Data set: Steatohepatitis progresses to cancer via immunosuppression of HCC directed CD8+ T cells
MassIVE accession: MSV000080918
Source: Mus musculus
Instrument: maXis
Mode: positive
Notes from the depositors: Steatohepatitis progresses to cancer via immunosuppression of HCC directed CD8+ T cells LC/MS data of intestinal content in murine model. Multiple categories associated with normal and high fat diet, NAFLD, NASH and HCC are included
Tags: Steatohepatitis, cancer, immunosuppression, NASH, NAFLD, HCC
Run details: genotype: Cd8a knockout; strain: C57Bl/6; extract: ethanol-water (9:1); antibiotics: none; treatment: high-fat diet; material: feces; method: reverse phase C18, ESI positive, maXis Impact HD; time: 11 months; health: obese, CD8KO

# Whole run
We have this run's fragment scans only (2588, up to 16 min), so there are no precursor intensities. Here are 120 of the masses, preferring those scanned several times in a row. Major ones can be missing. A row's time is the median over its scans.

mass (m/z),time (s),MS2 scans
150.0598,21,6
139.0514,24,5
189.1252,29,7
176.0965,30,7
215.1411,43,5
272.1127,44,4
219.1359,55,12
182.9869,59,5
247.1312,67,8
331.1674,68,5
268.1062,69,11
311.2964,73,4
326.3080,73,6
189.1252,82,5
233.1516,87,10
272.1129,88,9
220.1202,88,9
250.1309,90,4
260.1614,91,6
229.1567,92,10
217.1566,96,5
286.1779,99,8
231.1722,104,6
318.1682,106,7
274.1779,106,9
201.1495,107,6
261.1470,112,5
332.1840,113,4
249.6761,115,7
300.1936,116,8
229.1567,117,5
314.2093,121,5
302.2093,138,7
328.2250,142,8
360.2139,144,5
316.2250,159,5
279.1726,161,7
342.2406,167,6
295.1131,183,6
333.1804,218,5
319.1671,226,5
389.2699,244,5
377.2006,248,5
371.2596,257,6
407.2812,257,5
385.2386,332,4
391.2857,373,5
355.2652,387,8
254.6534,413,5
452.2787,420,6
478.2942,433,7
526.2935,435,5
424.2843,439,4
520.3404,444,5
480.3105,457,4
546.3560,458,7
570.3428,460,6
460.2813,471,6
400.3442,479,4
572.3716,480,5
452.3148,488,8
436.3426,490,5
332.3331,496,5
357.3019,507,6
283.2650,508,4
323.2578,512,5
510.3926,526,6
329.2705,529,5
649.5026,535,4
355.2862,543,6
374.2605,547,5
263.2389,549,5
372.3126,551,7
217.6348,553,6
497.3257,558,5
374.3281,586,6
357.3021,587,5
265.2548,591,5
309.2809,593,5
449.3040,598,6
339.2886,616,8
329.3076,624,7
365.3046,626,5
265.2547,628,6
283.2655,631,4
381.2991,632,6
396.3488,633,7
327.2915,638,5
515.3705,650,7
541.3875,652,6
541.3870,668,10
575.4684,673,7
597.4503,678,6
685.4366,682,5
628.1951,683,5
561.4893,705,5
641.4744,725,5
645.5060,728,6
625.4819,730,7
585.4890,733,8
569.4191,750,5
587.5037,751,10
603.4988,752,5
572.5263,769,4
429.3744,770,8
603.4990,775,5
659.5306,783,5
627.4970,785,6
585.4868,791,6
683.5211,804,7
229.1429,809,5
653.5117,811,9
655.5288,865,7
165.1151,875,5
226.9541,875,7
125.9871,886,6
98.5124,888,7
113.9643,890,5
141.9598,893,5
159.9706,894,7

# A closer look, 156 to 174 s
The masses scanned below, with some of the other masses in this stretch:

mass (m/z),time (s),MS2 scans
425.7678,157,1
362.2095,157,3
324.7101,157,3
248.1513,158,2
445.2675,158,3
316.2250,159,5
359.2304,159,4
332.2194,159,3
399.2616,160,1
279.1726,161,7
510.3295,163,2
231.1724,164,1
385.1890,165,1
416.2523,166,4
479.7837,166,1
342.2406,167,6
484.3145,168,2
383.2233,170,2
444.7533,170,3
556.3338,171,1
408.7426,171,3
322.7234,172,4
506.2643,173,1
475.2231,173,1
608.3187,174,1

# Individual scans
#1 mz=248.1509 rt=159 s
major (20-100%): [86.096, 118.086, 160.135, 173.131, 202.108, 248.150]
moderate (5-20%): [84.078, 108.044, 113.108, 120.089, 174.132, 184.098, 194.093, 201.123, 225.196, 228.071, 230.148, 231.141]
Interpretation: Ion formula probably C11H22NO5+. A better scan would help confirm this.
Assigned peaks:
- 248.150 C11H22NO5+ precursor
- 202.108 C9H16NO4+
- 184.098 C9H14NO3+
- 160.135 C8H18NO2+
- 118.086 C5H12NO2+
- 108.044 C6H6NO+
- 86.096 C5H12N+

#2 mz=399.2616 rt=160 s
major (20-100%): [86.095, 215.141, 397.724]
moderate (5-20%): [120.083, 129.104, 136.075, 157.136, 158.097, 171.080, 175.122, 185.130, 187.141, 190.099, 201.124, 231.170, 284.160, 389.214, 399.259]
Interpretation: Ion formula probably C19H35N4O5+.
Assigned peaks:
- 399.259 C19H35N4O5+ precursor
- 284.160 C13H22N3O4+
- 231.170 C11H23N2O3+
- 215.141 C10H19N2O3+
- 201.124 C9H17N2O3+
- 190.099 C10H12N3O+
- 185.130 C9H17N2O2+
- 158.097 C11H12N+
- 136.075 C8H10NO+
- 129.104 C6H13N2O+
- 86.095 C5H12N+

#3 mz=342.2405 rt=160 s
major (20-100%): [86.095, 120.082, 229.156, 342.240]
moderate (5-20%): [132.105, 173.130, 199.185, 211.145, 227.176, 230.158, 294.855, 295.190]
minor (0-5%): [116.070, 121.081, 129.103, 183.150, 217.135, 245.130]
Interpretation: [M+H]+ of C17H31N3O4; probably diprotin A, CCC(C)C(N)C(=O)N1CCCC1C(=O)NC(C(=O)O)C(C)CC or a near isomer. Class: Carboxylic acids and derivatives.
Assigned peaks:
- 342.240 C17H32N3O4+ precursor
- 229.156 C11H21N2O3+
- 227.176 C12H23N2O2+
- 211.145 C11H19N2O2+
- 183.150 C10H19N2O+
- 173.130 C8H17N2O2+
- 129.103 C6H13N2O+
- 120.082 C8H10N+
- 116.070 C5H10NO2+
- 86.095 C5H12N+
Possible structures for C17H31N3O4 [M+H]+ (probability):
- diprotin A, CCC(C)C(N)C(=O)N1CCCC1C(=O)NC(C(=O)O)C(C)CC: 31%
- Leu-Pro-Ile, CCC(C)C(NC(=O)C1CCCN1C(=O)C(N)CC(C)C)C(=O)O: 6%
- Ile-Pro-Leu, CCC(C)C(N)C(=O)N1CCCC1C(=O)NC(CC(C)C)C(=O)O: 4%
- Leu-Pro-Leu, CC(C)CC(N)C(=O)N1CCCC1C(=O)NC(CC(C)C)C(=O)O: 3%
- other: 56%

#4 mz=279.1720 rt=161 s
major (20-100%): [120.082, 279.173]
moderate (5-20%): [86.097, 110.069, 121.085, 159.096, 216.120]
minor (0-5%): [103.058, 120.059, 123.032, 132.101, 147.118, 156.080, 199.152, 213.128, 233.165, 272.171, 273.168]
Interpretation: Tentatively H-Phe-Leu-OH, CC(C)CC(NC(=O)C(N)Cc1ccccc1)C(=O)O or a related isomer (C15H22N2O3, [M+H]+). Class: Carboxylic acids and derivatives.
Assigned peaks:
- 279.173 C15H23N2O3+ precursor
- 132.101 C6H14NO2+
- 120.082 C8H10N+
- 86.097 C5H12N+

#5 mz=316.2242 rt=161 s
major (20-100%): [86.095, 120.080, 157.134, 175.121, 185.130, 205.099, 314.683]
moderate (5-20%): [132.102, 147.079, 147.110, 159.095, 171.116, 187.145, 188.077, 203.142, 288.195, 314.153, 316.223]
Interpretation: C15H30N3O4+; most likely C15H29N3O4 as [M+H]+. No structure assigned. A better scan would help confirm this.
Assigned peaks:
- 316.223 C15H30N3O4+ precursor
- 288.195 C13H26N3O4+
- 187.145 C9H19N2O2+
- 185.130 C9H17N2O2+
- 171.116 C13H15+
- 157.134 C8H17N2O+
- 147.079 C5H11N2O3+
- 132.102 C6H14NO2+
- 120.080 C8H10N+
- 86.095 C5H12N+

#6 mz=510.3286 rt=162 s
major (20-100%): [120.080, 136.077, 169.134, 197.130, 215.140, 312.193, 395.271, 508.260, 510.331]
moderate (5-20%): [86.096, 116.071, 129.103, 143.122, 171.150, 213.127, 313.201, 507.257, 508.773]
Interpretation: Tentatively CC(C)C(N)C(=O)NC(C(=O)N1CCCC1C(=O)NC(C(=O)N1CCCC1C(=O)O)C(C)C)C(C)C or a related isomer (C25H43N5O6, [M+H]+). Class: Polypeptides.
Assigned peaks:
- 510.331 C25H44N5O6+ precursor
- 313.201 C17H29O5+
- 312.193 C15H26N3O4+
- 215.140 C10H19N2O3+
- 213.127 C15H17O+
- 197.130 C10H17N2O2+
- 171.150 C9H19N2O+
- 169.134 C9H17N2O+
- 136.077 C8H10NO+
- 129.103 C6H13N2O+
- 120.080 C8H10N+
- 116.071 C5H10NO2+
- 86.096 C5H12N+
Possible structures for C25H43N5O6 [M+H]+ (probability):
- CC(C)C(N)C(=O)NC(C(=O)N1CCCC1C(=O)NC(C(=O)N1CCCC1C(=O)O)C(C)C)C(C)C: 41%
- CC(C)C(N)C(=O)NC(C(=O)NC(C(=O)N1CCCC1C(=O)N1CCCC1C(=O)O)C(C)C)C(C)C: 7%
- CC(C)C(NC(=O)C1CCCN1)C(=O)NC(C(=O)NC(C(=O)N1CCCC1C(=O)O)C(C)C)C(C)C (in silico): 3%
- other: 49%

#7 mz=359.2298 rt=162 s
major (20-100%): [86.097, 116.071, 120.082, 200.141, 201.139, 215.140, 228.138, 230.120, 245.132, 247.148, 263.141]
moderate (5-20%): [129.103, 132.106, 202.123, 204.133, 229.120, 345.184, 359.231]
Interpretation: Ion formula probably C16H31N4O5+.
Assigned peaks:
- 359.231 C16H31N4O5+ precursor
- 263.141 C14H19N2O3+
- 247.148 C14H19N2O2+
- 245.132 C14H17N2O2+
- 230.120 C14H16NO2+
- 229.120 C10H17N2O4+
- 215.140 C10H19N2O3+
- 204.133 C8H18N3O3+
- 202.123 C13H16NO+
- 201.139 C13H17N2+
- 200.141 C9H18N3O2+
- 129.103 C6H13N2O+
- 120.082 C8H10N+
- 116.071 C5H10NO2+
- 86.097 C5H12N+

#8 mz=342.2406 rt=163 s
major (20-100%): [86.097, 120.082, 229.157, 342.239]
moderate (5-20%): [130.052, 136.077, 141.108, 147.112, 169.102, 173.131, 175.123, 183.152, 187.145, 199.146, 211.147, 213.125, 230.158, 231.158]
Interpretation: [M+H]+ of C17H31N3O4; probably diprotin A, CCC(C)C(N)C(=O)N1CCCC1C(=O)NC(C(=O)O)C(C)CC or a near isomer.
Assigned peaks:
- 342.239 C17H32N3O4+ precursor
- 231.158 C12H23O4+
- 229.157 C11H21N2O3+
- 213.125 C10H17N2O3+
- 199.146 C10H19N2O2+
- 187.145 C9H19N2O2+
- 175.123 C11H15N2+
- 173.131 C13H17+
- 169.102 C13H13+
- 147.112 C6H15N2O2+
- 136.077 C8H10NO+
- 120.082 C8H10N+
- 86.097 C5H12N+
Possible structures for C17H31N3O4 [M+H]+ (probability):
- diprotin A, CCC(C)C(N)C(=O)N1CCCC1C(=O)NC(C(=O)O)C(C)CC: 18%
- Leu-Pro-Ile, CCC(C)C(NC(=O)C1CCCN1C(=O)C(N)CC(C)C)C(=O)O: 6%
- Ile-Pro-Leu, CCC(C)C(N)C(=O)N1CCCC1C(=O)NC(CC(C)C)C(=O)O: 3%
- other: 73%

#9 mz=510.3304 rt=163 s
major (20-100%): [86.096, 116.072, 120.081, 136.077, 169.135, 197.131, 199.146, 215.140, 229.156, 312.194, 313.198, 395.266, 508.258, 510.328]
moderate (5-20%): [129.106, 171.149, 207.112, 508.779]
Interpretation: Tentatively CC(C)C(N)C(=O)NC(C(=O)N1CCCC1C(=O)NC(C(=O)N1CCCC1C(=O)O)C(C)C)C(C)C or a related isomer (C25H43N5O6, [M+H]+). Class: Polypeptides.
Assigned peaks:
- 510.328 C25H44N5O6+ precursor
- 395.266 C20H35N4O4+
- 312.194 C15H26N3O4+
- 229.156 C11H21N2O3+
- 215.140 C10H19N2O3+
- 199.146 C10H19N2O2+
- 197.131 C10H17N2O2+
- 171.149 C9H19N2O+
- 169.135 C9H17N2O+
- 136.077 C8H10NO+
- 120.081 C8H10N+
- 116.072 C5H10NO2+
- 86.096 C5H12N+
Possible structures for C25H43N5O6 [M+H]+ (probability):
- CC(C)C(N)C(=O)NC(C(=O)N1CCCC1C(=O)NC(C(=O)N1CCCC1C(=O)O)C(C)C)C(C)C: 41%
- CC(C)C(N)C(=O)NC(C(=O)NC(C(=O)N1CCCC1C(=O)N1CCCC1C(=O)O)C(C)C)C(C)C: 7%
- CC(C)C(NC(=O)C1CCCN1)C(=O)NC(C(=O)NC(C(=O)N1CCCC1C(=O)O)C(C)C)C(C)C (in silico): 3%
- other: 49%

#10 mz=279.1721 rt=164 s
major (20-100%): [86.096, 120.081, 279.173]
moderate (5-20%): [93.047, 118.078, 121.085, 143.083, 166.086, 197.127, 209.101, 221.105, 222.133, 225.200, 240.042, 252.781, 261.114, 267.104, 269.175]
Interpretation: C15H23N2O3+; most likely C15H22N2O3 as [M+H]+. No structure assigned. Class: Carboxylic acids and derivatives.
Assigned peaks:
- 279.173 C15H23N2O3+ precursor
- 197.127 C10H17N2O2+
- 166.086 C9H12NO2+
- 143.083 C6H11N2O2+
- 120.081 C8H10N+
- 86.096 C5H12N+
Possible structures for C15H22N2O3 [M+H]+ (probability):
- H-Leu-Phe-OH, CC(C)CC(N)C(=O)NC(Cc1ccccc1)C(=O)O: 21%
- H-Ile-Phe, CCC(C)C(N)C(=O)NC(Cc1ccccc1)C(=O)O: 5%
- other: 74%

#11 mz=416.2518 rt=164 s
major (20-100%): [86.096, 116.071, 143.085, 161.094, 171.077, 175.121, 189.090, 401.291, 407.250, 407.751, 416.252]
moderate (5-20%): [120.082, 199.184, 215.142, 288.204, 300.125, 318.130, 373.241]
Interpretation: Fragments with one fitting formula: 116.071 C5H10NO2+, 86.096 C5H12N+. No formula scored well. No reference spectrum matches.

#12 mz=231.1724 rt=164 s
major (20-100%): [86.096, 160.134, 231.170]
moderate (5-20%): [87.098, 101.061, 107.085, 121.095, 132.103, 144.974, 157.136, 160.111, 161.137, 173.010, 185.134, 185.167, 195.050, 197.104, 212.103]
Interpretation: C11H23N2O3+; most likely C11H22N2O3 as [M+H]+. No structure assigned. A better scan would help confirm this.
Assigned peaks:
- 231.170 C11H23N2O3+ precursor
- 185.167 C10H21N2O+
- 160.134 C8H18NO2+
- 160.111 C11H14N+
- 132.103 C6H14NO2+
- 107.085 C8H11+
- 101.061 C5H9O2+
- 86.096 C5H12N+
Possible structures for C11H22N2O3 [M+H]+ (probability):
- ethyl 2-[[(2S)-2-aminopropanoyl]amino]-3-methylpentanoate, CCOC(=O)C(NC(=O)C(C)N)C(C)CC: 12%
- other: 88%

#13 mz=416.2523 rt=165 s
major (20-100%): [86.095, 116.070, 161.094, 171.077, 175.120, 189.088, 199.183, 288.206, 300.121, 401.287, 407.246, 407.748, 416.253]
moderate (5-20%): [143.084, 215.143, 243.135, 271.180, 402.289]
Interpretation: Fragments with one fitting formula: 116.070 C5H10NO2+, 86.095 C5H12N+. No formula scored well. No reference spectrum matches.

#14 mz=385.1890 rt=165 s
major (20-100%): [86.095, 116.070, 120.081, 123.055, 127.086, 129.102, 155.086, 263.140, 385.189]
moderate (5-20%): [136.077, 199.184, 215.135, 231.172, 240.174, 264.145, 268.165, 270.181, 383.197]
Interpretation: Fragments with one fitting formula: 116.070 C5H10NO2+, 86.095 C5H12N+. No formula scored well. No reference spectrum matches.

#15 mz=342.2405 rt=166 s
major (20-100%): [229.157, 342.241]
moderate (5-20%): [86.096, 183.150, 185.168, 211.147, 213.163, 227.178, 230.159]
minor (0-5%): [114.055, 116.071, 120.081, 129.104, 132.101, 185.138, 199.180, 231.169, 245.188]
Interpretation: C17H31N3O4, [M+H]+: diprotin A or an isomer (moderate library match). CCC(C)C(N)C(=O)N1CCCC1C(=O)NC(C(=O)O)C(C)CC. Belongs to Organic acids and derivatives / Carboxylic acids and derivatives.
Assigned peaks:
- 342.241 C17H32N3O4+ precursor
- 229.157 C11H21N2O3+
- 183.150 C10H19N2O+
- 132.101 C6H14NO2+
- 86.096 C5H12N+

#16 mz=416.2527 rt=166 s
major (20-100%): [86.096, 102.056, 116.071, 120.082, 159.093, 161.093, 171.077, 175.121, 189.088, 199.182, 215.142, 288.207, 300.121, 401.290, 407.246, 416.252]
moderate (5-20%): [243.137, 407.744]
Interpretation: Fragments with one fitting formula: 120.082 C8H10N+, 116.071 C5H10NO2+, 102.056 C4H8NO2+, 86.096 C5H12N+. No formula scored well. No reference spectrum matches.

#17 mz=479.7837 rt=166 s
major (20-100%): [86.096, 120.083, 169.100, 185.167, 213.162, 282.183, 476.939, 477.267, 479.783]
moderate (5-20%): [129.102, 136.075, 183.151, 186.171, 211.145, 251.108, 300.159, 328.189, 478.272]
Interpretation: Fragments with one fitting formula: 86.096 C5H12N+. No formula scored well. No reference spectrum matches.

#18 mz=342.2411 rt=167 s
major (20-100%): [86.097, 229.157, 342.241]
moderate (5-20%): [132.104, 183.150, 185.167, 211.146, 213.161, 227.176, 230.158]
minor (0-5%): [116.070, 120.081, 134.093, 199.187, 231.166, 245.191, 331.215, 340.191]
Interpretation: [M+H]+ of C17H31N3O4: diprotin A, CCC(C)C(N)C(=O)N1CCCC1C(=O)NC(C(=O)O)C(C)CC, or an isomer much like it. Class: Carboxylic acids and derivatives.
Assigned peaks:
- 342.241 C17H32N3O4+ precursor
- 227.176 C12H23N2O2+
- 213.161 C11H21N2O2+
- 211.146 C11H19N2O2+
- 185.167 C10H21N2O+
- 183.150 C10H19N2O+
- 132.104 C6H14NO2+
- 120.081 C8H10N+
- 86.097 C5H12N+
Possible structures for C17H31N3O4 [M+H]+ (probability):
- diprotin A, CCC(C)C(N)C(=O)N1CCCC1C(=O)NC(C(=O)O)C(C)CC: 19%
- Leu-Pro-Ile, CCC(C)C(NC(=O)C1CCCN1C(=O)C(N)CC(C)C)C(=O)O: 7%
- Ile-Pro-Leu, CCC(C)C(N)C(=O)N1CCCC1C(=O)NC(CC(C)C)C(=O)O: 6%
- Leu-Pro-Leu, CC(C)CC(N)C(=O)N1CCCC1C(=O)NC(CC(C)C)C(=O)O: 5%
- other: 63%

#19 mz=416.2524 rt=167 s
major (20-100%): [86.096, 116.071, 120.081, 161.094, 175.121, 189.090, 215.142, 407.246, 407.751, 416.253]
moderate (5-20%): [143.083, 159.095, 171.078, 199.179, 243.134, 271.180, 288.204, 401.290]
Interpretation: Fragments with one fitting formula: 116.071 C5H10NO2+, 86.096 C5H12N+. No formula scored well. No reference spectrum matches.

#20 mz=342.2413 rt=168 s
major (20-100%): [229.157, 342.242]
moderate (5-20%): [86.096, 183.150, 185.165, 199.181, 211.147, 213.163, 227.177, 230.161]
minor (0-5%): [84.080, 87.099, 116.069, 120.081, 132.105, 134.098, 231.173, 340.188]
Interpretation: Tentatively diprotin A, CCC(C)C(N)C(=O)N1CCCC1C(=O)NC(C(=O)O)C(C)CC or a related isomer (C17H31N3O4, [M+H]+). Class: Carboxylic acids and derivatives.
Assigned peaks:
- 342.242 C17H32N3O4+ precursor
- 227.177 C12H23N2O2+
- 199.181 C11H23N2O+
- 185.165 C10H21N2O+
- 183.150 C10H19N2O+
- 134.098 C9H12N+
- 86.096 C5H12N+
Possible structures for C17H31N3O4 [M+H]+ (probability):
- diprotin A, CCC(C)C(N)C(=O)N1CCCC1C(=O)NC(C(=O)O)C(C)CC: 16%
- other: 84%

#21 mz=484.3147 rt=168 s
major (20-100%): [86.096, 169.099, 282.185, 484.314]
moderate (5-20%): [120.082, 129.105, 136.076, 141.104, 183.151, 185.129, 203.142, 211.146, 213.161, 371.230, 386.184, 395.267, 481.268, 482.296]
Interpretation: C23H42N5O6+; most likely C23H41N5O6 as [M+H]+. No structure assigned. Class: Polypeptides.
Assigned peaks:
- 484.314 C23H42N5O6+ precursor
- 395.267 C20H35N4O4+
- 282.185 C14H24N3O3+
- 213.161 C11H21N2O2+
- 211.146 C11H19N2O2+
- 185.129 C9H17N2O2+
- 183.151 C10H19N2O+
- 169.099 C8H13N2O2+
- 141.104 C7H13N2O+
- 136.076 C8H10NO+
- 120.082 C8H10N+
- 86.096 C5H12N+

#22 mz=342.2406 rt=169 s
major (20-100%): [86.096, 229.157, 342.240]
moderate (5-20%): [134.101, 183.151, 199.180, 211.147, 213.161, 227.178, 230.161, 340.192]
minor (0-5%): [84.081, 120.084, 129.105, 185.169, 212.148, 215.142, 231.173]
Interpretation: Tentatively diprotin A, CCC(C)C(N)C(=O)N1CCCC1C(=O)NC(C(=O)O)C(C)CC or a related isomer (C17H31N3O4, [M+H]+). Class: Carboxylic acids and derivatives.
Assigned peaks:
- 342.240 C17H32N3O4+ precursor
- 229.157 C11H21N2O3+
- 227.178 C12H23N2O2+
- 213.161 C11H21N2O2+
- 199.180 C11H23N2O+
- 183.151 C10H19N2O+
- 86.096 C5H12N+
Possible structures for C17H31N3O4 [M+H]+ (probability):
- diprotin A, CCC(C)C(N)C(=O)N1CCCC1C(=O)NC(C(=O)O)C(C)CC: 15%
- other: 85%

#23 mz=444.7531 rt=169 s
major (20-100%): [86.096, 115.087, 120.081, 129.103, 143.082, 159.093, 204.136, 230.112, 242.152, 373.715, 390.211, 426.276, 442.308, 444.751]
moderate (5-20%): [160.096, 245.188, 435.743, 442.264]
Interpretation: Fragments with one fitting formula: 115.087 C5H11N2O+, 86.096 C5H12N+. No formula scored well. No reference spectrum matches.

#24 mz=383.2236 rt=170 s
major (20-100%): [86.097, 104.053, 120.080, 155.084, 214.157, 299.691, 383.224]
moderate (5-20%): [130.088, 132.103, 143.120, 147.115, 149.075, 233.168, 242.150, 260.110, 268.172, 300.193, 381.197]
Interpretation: Fragments with one fitting formula: 86.097 C5H12N+. No formula scored well. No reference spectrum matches.

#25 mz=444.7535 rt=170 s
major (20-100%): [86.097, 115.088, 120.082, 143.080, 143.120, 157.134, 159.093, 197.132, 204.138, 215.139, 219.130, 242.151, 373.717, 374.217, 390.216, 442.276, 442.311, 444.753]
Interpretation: Fragments with one fitting formula: 115.088 C5H11N2O+, 86.097 C5H12N+. No formula scored well. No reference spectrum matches.

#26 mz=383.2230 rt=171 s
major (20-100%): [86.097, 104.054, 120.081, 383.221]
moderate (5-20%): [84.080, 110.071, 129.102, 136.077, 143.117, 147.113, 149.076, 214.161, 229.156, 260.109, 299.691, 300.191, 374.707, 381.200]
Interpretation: Fragments with one fitting formula: 86.097 C5H12N+, 84.080 C5H10N+. No formula scored well. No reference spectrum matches.

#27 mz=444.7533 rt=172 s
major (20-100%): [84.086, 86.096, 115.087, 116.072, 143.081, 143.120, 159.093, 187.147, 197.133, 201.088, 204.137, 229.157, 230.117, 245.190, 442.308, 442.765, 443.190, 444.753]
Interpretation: Fragments with one fitting formula: 143.120 C7H15N2O+, 116.072 C5H10NO2+, 115.087 C5H11N2O+, 86.096 C5H12N+. No formula scored well. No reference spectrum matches.

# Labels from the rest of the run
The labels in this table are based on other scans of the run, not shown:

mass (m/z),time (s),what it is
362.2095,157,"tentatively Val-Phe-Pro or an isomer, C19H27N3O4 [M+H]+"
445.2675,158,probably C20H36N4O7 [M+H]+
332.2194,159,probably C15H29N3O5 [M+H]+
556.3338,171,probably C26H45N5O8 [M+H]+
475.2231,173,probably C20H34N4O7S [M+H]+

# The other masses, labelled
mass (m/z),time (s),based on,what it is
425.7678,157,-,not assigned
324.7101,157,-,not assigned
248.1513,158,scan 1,tentatively C11H22NO5+
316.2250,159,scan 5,probably C15H29N3O4 [M+H]+
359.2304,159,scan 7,tentatively C16H31N4O5+
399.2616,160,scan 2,tentatively C19H35N4O5+
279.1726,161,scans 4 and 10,"tentatively H-Phe-Leu-OH or an isomer, C15H22N2O3 [M+H]+"
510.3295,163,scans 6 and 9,"tentatively CC(C)C(N)C(=O)NC(C(=O)N1CCCC1C(=O)NC(C(=O)N1CCCC1C(=O)O)C(C)C)C(C)C or an isomer, C25H43N5O6 [M+H]+"
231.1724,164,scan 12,probably C11H22N2O3 [M+H]+
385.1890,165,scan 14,not assigned
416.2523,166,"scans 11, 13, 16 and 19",not assigned
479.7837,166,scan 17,not assigned
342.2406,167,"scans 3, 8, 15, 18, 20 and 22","likely diprotin A or an isomer, C17H31N3O4 [M+H]+"
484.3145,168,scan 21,probably C23H41N5O6 [M+H]+
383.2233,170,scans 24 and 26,not assigned
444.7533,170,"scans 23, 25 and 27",not assigned
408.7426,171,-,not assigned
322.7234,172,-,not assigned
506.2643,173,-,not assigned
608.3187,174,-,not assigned